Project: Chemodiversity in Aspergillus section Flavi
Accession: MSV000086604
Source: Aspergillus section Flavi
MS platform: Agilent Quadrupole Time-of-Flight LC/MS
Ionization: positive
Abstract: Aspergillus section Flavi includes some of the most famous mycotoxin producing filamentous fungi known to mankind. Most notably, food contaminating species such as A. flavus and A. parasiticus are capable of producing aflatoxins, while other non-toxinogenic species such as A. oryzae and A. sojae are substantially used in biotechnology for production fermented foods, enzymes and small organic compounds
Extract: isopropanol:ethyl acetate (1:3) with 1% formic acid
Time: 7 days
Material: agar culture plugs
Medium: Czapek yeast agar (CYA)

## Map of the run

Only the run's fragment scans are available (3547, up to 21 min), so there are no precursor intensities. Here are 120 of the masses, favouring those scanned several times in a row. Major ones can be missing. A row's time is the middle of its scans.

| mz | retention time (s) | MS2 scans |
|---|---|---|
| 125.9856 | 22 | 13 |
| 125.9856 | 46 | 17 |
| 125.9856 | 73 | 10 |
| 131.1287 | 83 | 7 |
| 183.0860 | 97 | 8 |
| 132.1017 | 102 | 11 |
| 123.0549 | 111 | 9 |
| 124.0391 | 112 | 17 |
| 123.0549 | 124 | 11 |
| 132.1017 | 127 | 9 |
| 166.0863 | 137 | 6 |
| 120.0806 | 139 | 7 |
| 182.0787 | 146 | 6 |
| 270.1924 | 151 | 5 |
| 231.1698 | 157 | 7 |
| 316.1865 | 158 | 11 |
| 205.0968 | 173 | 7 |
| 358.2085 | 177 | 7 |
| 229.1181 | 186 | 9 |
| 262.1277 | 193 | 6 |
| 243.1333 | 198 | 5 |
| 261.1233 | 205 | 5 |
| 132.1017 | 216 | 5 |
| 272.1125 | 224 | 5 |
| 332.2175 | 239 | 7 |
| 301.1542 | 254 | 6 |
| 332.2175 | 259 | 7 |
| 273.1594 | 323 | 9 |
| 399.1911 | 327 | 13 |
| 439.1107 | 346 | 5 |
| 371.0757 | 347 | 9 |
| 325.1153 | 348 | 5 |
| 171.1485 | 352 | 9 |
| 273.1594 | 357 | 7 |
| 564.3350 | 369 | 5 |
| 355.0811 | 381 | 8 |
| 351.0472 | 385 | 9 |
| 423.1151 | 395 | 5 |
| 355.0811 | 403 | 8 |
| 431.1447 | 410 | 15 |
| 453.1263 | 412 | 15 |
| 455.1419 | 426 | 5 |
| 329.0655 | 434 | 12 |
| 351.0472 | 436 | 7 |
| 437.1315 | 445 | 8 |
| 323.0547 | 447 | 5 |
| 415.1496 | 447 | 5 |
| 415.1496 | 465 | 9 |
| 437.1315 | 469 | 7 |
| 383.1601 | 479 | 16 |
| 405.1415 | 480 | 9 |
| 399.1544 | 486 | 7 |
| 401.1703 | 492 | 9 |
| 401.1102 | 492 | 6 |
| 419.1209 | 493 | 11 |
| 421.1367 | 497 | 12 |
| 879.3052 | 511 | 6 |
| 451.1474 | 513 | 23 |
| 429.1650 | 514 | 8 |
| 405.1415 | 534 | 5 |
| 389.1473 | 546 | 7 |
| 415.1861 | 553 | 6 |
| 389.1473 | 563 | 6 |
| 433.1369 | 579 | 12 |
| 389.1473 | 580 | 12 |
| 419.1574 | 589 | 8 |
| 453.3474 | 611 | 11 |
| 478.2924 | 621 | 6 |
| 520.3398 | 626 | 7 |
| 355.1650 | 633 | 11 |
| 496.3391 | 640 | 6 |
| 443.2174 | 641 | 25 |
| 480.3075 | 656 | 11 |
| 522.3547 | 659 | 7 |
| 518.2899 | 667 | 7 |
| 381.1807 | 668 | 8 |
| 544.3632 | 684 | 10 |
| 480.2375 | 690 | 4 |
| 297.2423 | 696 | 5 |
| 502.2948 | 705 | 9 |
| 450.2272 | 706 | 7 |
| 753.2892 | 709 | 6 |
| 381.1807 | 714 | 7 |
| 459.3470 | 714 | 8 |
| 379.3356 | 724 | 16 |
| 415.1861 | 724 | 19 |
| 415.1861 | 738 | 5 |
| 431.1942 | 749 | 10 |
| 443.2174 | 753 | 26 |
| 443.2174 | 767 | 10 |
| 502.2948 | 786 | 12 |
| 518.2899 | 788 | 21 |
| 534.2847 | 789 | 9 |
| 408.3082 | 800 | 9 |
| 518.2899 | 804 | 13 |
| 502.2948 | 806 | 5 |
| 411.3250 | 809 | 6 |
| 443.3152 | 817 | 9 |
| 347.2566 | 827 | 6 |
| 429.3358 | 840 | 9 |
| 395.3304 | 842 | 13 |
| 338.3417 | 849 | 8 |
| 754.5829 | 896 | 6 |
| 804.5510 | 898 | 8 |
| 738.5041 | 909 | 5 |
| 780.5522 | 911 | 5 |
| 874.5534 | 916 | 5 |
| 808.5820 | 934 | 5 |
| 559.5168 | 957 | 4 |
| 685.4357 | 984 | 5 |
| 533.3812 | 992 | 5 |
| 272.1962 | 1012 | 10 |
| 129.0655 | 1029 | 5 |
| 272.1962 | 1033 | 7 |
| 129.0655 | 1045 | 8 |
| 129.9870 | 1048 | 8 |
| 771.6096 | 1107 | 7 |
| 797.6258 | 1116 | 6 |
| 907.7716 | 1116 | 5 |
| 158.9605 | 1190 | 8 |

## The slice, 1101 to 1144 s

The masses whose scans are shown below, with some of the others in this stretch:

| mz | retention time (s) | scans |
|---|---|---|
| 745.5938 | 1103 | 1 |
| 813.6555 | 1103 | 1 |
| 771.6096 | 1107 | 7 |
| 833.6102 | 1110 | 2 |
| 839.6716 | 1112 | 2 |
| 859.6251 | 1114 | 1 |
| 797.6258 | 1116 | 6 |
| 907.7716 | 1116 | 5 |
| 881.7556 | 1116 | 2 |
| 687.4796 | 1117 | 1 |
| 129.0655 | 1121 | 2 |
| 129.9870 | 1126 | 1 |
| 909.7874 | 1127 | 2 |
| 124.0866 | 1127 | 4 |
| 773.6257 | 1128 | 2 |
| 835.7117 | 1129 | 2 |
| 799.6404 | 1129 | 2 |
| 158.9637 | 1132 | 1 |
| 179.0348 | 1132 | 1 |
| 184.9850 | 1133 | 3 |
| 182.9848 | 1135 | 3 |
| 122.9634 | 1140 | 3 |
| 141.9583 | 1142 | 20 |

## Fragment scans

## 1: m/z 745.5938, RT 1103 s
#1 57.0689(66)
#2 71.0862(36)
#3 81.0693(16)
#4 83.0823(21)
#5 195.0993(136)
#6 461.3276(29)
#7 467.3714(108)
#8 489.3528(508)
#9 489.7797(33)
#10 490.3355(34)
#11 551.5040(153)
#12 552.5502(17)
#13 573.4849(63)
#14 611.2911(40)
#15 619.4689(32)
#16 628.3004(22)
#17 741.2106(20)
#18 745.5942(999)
Likely formula C44H82O7 ([M+Na]+, ion C44H82NaO7+). Estimated probability 0.70. Likely class: Glycerolipids.
Peak formulas, by exact mass: 57.0689 C4H9+; 71.0862 C5H11+; 195.0993 C9H16NaO3+; 489.3528 C28H50NaO5+; 551.5040 C35H67O4+; 745.5942 C44H82NaO7+ (precursor)
Possible structures for C44H82O7 [M+Na]+ (probability): CCCCCCCCCCCCCCCC(=O)OCC(COC(=O)CCCCCCCCCCCCCCC)OC(=O)CC(C)C(C)C(C)C=O, p=0.17; not listed, p=0.83

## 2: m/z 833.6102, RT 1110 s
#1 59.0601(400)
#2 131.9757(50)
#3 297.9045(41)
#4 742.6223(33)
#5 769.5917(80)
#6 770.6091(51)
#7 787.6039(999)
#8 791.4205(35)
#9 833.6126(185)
Losses from the precursor: CH2O2 to 787.6039. By mass alone: 59.0601 C2H7N2+.

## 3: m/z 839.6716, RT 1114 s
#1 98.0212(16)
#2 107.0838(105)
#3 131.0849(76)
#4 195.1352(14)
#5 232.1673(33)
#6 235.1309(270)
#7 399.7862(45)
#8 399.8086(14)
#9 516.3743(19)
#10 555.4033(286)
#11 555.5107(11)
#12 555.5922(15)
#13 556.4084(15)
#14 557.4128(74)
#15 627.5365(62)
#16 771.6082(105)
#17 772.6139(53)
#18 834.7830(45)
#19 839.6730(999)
Losses from the precursor: C5H8 to 771.6082. By mass alone: 131.0849 C10H11+.

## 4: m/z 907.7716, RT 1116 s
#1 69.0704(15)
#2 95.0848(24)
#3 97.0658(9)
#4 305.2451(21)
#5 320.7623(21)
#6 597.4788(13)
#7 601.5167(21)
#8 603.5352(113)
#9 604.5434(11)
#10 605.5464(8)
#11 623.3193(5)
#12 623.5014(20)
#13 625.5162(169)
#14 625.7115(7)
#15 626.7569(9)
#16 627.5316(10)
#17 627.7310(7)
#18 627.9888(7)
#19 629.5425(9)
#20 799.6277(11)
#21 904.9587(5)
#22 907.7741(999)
Ion formula probably C57H104NaO6+.
Peak formulas, by exact mass: 69.0704 C5H9+; 95.0848 C7H11+; 305.2451 C18H34NaO2+; 603.5352 C39H71O4+; 605.5464 C37H74NaO4+; 623.5014 C39H68NaO4+; 907.7741 C57H104NaO6+ (precursor)

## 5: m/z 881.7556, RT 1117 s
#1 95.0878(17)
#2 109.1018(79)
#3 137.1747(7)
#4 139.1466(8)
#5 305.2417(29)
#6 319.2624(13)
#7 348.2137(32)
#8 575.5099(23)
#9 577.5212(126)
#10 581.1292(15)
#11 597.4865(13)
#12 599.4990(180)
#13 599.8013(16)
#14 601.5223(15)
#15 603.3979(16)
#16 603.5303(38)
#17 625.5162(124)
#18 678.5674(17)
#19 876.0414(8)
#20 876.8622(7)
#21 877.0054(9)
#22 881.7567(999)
Ion formula probably C57H101O6+. This scan alone may not settle the call.

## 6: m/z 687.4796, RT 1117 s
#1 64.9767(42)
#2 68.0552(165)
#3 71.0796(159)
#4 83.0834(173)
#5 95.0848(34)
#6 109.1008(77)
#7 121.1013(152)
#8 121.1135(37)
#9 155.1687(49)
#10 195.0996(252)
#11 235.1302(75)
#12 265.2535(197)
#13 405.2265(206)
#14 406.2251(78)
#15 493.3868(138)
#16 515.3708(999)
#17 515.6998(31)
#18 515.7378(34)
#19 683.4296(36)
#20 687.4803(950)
Ion formula probably C39H68NaO8+.
Peak formulas, by exact mass: 109.1008 C8H13+; 121.1013 C9H13+; 195.0996 C9H16NaO3+; 235.1302 C12H20NaO3+; 265.2535 C18H33O+; 405.2265 C23H33O6+; 687.4803 C39H68NaO8+ (precursor)

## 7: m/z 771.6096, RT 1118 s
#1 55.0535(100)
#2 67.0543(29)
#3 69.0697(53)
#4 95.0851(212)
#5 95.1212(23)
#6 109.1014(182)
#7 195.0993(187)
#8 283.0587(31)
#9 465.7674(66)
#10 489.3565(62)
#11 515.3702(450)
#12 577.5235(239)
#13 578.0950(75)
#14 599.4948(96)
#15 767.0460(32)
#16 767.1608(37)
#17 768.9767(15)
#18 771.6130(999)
Ion formula probably C46H84NaO7+.
Peak formulas, by exact mass: 55.0535 C4H7+; 67.0543 C5H7+; 69.0697 C5H9+; 95.0851 C7H11+; 109.1014 C8H13+; 195.0993 C9H16NaO3+; 515.3702 C30H52NaO5+; 771.6130 C46H84NaO7+ (precursor)

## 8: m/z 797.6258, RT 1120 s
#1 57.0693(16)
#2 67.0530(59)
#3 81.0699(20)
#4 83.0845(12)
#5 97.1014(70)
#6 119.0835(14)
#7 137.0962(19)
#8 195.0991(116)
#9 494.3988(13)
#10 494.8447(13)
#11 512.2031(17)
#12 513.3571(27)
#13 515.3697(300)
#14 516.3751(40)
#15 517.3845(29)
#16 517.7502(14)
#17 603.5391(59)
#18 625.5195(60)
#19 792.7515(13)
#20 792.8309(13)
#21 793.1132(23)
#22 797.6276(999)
Likely formula C48H86O7 ([M+Na]+, ion C48H86NaO7+). Estimated probability 0.87. Likely class: Glycerolipids. This scan alone may not settle the call.
Peak formulas, by exact mass: 57.0693 C4H9+; 81.0699 C6H9+; 83.0845 C6H11+; 97.1014 C7H13+; 137.0962 C9H13O+; 195.0991 C9H16NaO3+; 515.3697 C30H52NaO5+; 517.3845 C30H54NaO5+; 625.5195 C41H69O4+; 797.6276 C48H86NaO7+ (precursor)

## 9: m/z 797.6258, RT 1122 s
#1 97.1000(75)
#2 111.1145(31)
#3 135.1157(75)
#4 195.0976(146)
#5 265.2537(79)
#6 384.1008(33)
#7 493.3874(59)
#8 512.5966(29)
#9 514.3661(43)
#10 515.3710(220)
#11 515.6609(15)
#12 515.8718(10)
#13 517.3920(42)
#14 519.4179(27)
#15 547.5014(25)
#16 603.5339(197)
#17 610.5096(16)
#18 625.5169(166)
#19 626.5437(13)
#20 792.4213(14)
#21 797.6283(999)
Ion formula probably C48H86NaO7+.
Peak formulas, by exact mass: 135.1157 C10H15+; 519.4179 C34H56NaO2+; 797.6283 C48H86NaO7+ (precursor)

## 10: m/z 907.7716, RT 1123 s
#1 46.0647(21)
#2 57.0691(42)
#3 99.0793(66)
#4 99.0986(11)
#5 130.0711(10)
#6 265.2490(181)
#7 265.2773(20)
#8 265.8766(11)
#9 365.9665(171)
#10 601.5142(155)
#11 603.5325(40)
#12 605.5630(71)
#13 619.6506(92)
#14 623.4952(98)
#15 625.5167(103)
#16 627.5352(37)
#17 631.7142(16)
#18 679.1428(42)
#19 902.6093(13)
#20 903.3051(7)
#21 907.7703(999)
Ion formula probably C57H104NaO6+. Estimated probability 0.60.
Peak formulas, by exact mass: 57.0691 C4H9+; 265.2490 C16H34NaO+; 601.5142 C37H70NaO4+; 627.5352 C41H71O4+; 907.7703 C57H104NaO6+ (precursor)

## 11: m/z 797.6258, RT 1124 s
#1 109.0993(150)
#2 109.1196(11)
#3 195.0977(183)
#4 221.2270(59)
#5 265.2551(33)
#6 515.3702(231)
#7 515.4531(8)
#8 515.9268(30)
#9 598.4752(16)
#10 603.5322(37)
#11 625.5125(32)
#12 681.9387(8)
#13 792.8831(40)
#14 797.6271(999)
Ion formula probably C48H86NaO7+.
Peak formulas, by exact mass: 221.2270 C16H29+; 797.6271 C48H86NaO7+ (precursor)

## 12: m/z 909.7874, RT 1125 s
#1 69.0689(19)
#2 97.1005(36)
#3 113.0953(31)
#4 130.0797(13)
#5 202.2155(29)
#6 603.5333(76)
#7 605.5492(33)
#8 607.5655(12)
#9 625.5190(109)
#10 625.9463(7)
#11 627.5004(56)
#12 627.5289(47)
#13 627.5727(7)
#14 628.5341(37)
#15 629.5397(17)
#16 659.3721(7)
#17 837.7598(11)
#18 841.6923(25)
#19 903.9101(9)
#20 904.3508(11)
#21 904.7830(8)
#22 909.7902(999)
Ion formula probably C59H105O6+.
Peak formulas, by exact mass: 69.0689 C5H9+; 97.1005 C7H13+; 113.0953 C7H13O+; 603.5333 C39H71O4+; 605.5492 C39H73O4+; 607.5655 C39H75O4+; 625.5190 C41H69O4+; 627.5004 C40H67O5+; 627.5727 C42H75O3+; 909.7902 C59H105O6+ (precursor)

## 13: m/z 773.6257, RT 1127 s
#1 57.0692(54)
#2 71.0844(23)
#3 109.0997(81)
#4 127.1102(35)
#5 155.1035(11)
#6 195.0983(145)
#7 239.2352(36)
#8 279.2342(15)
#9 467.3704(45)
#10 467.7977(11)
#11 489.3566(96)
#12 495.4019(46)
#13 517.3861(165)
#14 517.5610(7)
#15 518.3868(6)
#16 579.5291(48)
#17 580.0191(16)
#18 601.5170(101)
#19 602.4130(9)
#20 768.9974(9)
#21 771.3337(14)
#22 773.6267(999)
Likely formula C46H86O7 ([M+Na]+, ion C46H86NaO7+). Estimated probability 0.75. Likely class: Glycerolipids.
Peak formulas, by exact mass: 57.0692 C4H9+; 71.0844 C5H11+; 155.1035 C7H16NaO2+; 195.0983 C9H16NaO3+; 489.3566 C28H50NaO5+; 517.3861 C30H54NaO5+; 579.5291 C35H72NaO4+; 773.6267 C46H86NaO7+ (precursor)

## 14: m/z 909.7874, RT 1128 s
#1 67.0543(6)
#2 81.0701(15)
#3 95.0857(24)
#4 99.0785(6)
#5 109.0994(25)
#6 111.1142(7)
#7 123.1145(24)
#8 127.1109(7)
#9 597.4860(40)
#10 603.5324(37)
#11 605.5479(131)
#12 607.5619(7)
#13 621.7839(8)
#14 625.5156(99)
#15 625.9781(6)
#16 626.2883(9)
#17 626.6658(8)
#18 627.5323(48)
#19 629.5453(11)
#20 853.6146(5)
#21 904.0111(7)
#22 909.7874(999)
Likely formula C57H106O6 ([M+Na]+, ion C57H106NaO6+). Estimated probability 0.94. Likely class: Glycerolipids.
Peak formulas, by exact mass: 67.0543 C5H7+; 81.0701 C6H9+; 95.0857 C7H11+; 127.1109 C8H15O+; 597.4860 C37H66NaO4+; 607.5619 C37H76NaO4+; 625.5156 C39H70NaO4+; 629.5453 C39H74NaO4+; 909.7874 C57H106NaO6+ (precursor)

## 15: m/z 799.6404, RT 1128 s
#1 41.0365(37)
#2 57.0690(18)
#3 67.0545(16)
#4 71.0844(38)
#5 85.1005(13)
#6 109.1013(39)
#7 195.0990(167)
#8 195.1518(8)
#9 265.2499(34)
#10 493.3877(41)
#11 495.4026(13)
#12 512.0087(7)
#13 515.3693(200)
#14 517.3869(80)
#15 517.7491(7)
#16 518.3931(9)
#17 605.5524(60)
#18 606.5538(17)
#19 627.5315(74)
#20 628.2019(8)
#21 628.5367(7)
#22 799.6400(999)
Ion formula probably C48H88NaO7+.
Peak formulas, by exact mass: 57.0690 C4H9+; 67.0545 C5H7+; 71.0844 C5H11+; 85.1005 C6H13+; 109.1013 C8H13+; 195.0990 C9H16NaO3+; 265.2499 C16H34NaO+; 515.3693 C30H52NaO5+; 605.5524 C39H73O4+; 799.6400 C48H88NaO7+ (precursor)

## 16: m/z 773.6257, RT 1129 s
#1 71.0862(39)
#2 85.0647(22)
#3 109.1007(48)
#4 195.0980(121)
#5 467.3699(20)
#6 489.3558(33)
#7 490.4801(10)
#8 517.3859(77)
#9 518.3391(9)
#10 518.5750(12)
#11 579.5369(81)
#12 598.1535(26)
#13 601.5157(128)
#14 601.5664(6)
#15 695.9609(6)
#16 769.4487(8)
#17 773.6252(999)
Likely formula C46H86O7 ([M+Na]+, ion C46H86NaO7+). Estimated probability 0.75. Likely class: Glycerolipids.
Peak formulas, by exact mass: 71.0862 C5H11+; 85.0647 C5H9O+; 109.1007 C8H13+; 195.0980 C9H16NaO3+; 467.3699 C26H52NaO5+; 489.3558 C28H50NaO5+; 517.3859 C30H54NaO5+; 773.6252 C46H86NaO7+ (precursor)

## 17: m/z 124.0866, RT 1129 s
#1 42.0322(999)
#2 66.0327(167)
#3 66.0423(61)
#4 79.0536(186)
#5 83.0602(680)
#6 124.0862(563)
The ion is C6H10N3+. This scan alone may not settle the call.

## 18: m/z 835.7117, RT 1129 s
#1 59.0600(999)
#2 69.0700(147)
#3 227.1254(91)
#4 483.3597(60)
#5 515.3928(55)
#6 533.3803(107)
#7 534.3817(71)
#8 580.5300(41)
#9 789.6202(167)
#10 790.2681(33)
By mass alone: 69.0700 C5H9+, 59.0600 C2H7N2+.

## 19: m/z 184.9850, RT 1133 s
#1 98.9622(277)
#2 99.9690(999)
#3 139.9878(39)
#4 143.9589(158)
Reads as inorganic or metal-containing ion. Estimated probability 0.80.

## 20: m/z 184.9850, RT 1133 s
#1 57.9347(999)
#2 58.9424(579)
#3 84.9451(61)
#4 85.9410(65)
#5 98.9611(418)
Reads as inorganic or metal-containing ion. Estimated probability 0.80.

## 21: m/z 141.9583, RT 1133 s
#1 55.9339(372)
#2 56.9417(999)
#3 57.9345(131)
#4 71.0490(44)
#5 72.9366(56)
Reads as inorganic or metal-containing ion. Estimated probability 0.80.

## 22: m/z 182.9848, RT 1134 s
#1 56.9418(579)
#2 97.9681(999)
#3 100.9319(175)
Reads as iron adduct ion (FeC5H7N2O2+). Estimated probability 0.81.

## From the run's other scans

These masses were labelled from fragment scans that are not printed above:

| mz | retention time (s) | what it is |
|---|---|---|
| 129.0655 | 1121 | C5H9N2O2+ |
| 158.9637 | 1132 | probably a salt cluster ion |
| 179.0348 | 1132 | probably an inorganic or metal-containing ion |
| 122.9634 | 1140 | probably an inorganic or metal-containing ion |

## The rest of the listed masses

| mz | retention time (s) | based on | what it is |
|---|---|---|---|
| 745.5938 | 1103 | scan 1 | probably C44H82O7 [M+Na]+ |
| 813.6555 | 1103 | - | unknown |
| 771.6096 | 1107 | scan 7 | tentatively C46H84NaO7+ |
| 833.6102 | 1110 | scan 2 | unknown |
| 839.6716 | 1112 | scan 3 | unknown |
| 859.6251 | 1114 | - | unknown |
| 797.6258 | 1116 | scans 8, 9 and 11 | probably C48H86O7 [M+Na]+ |
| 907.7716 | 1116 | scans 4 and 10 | tentatively C57H104NaO6+ |
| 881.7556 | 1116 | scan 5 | tentatively C57H101O6+ |
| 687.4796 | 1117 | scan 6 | tentatively C39H68NaO8+ |
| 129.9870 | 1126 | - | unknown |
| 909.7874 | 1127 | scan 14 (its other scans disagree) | probably C57H106O6 [M+Na]+ |
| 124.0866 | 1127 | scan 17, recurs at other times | probably C6H10N3+ (perhaps background, or a peak's tail) |
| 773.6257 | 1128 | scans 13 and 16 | probably C46H86O7 [M+Na]+ |
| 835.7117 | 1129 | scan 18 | unknown |
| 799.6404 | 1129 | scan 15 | tentatively C48H88NaO7+ |
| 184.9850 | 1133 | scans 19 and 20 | probably an inorganic or metal-containing ion |
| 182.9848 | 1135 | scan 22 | probably an iron adduct ion |
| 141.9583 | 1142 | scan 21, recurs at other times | probably an inorganic or metal-containing ion (perhaps background, or a peak's tail) |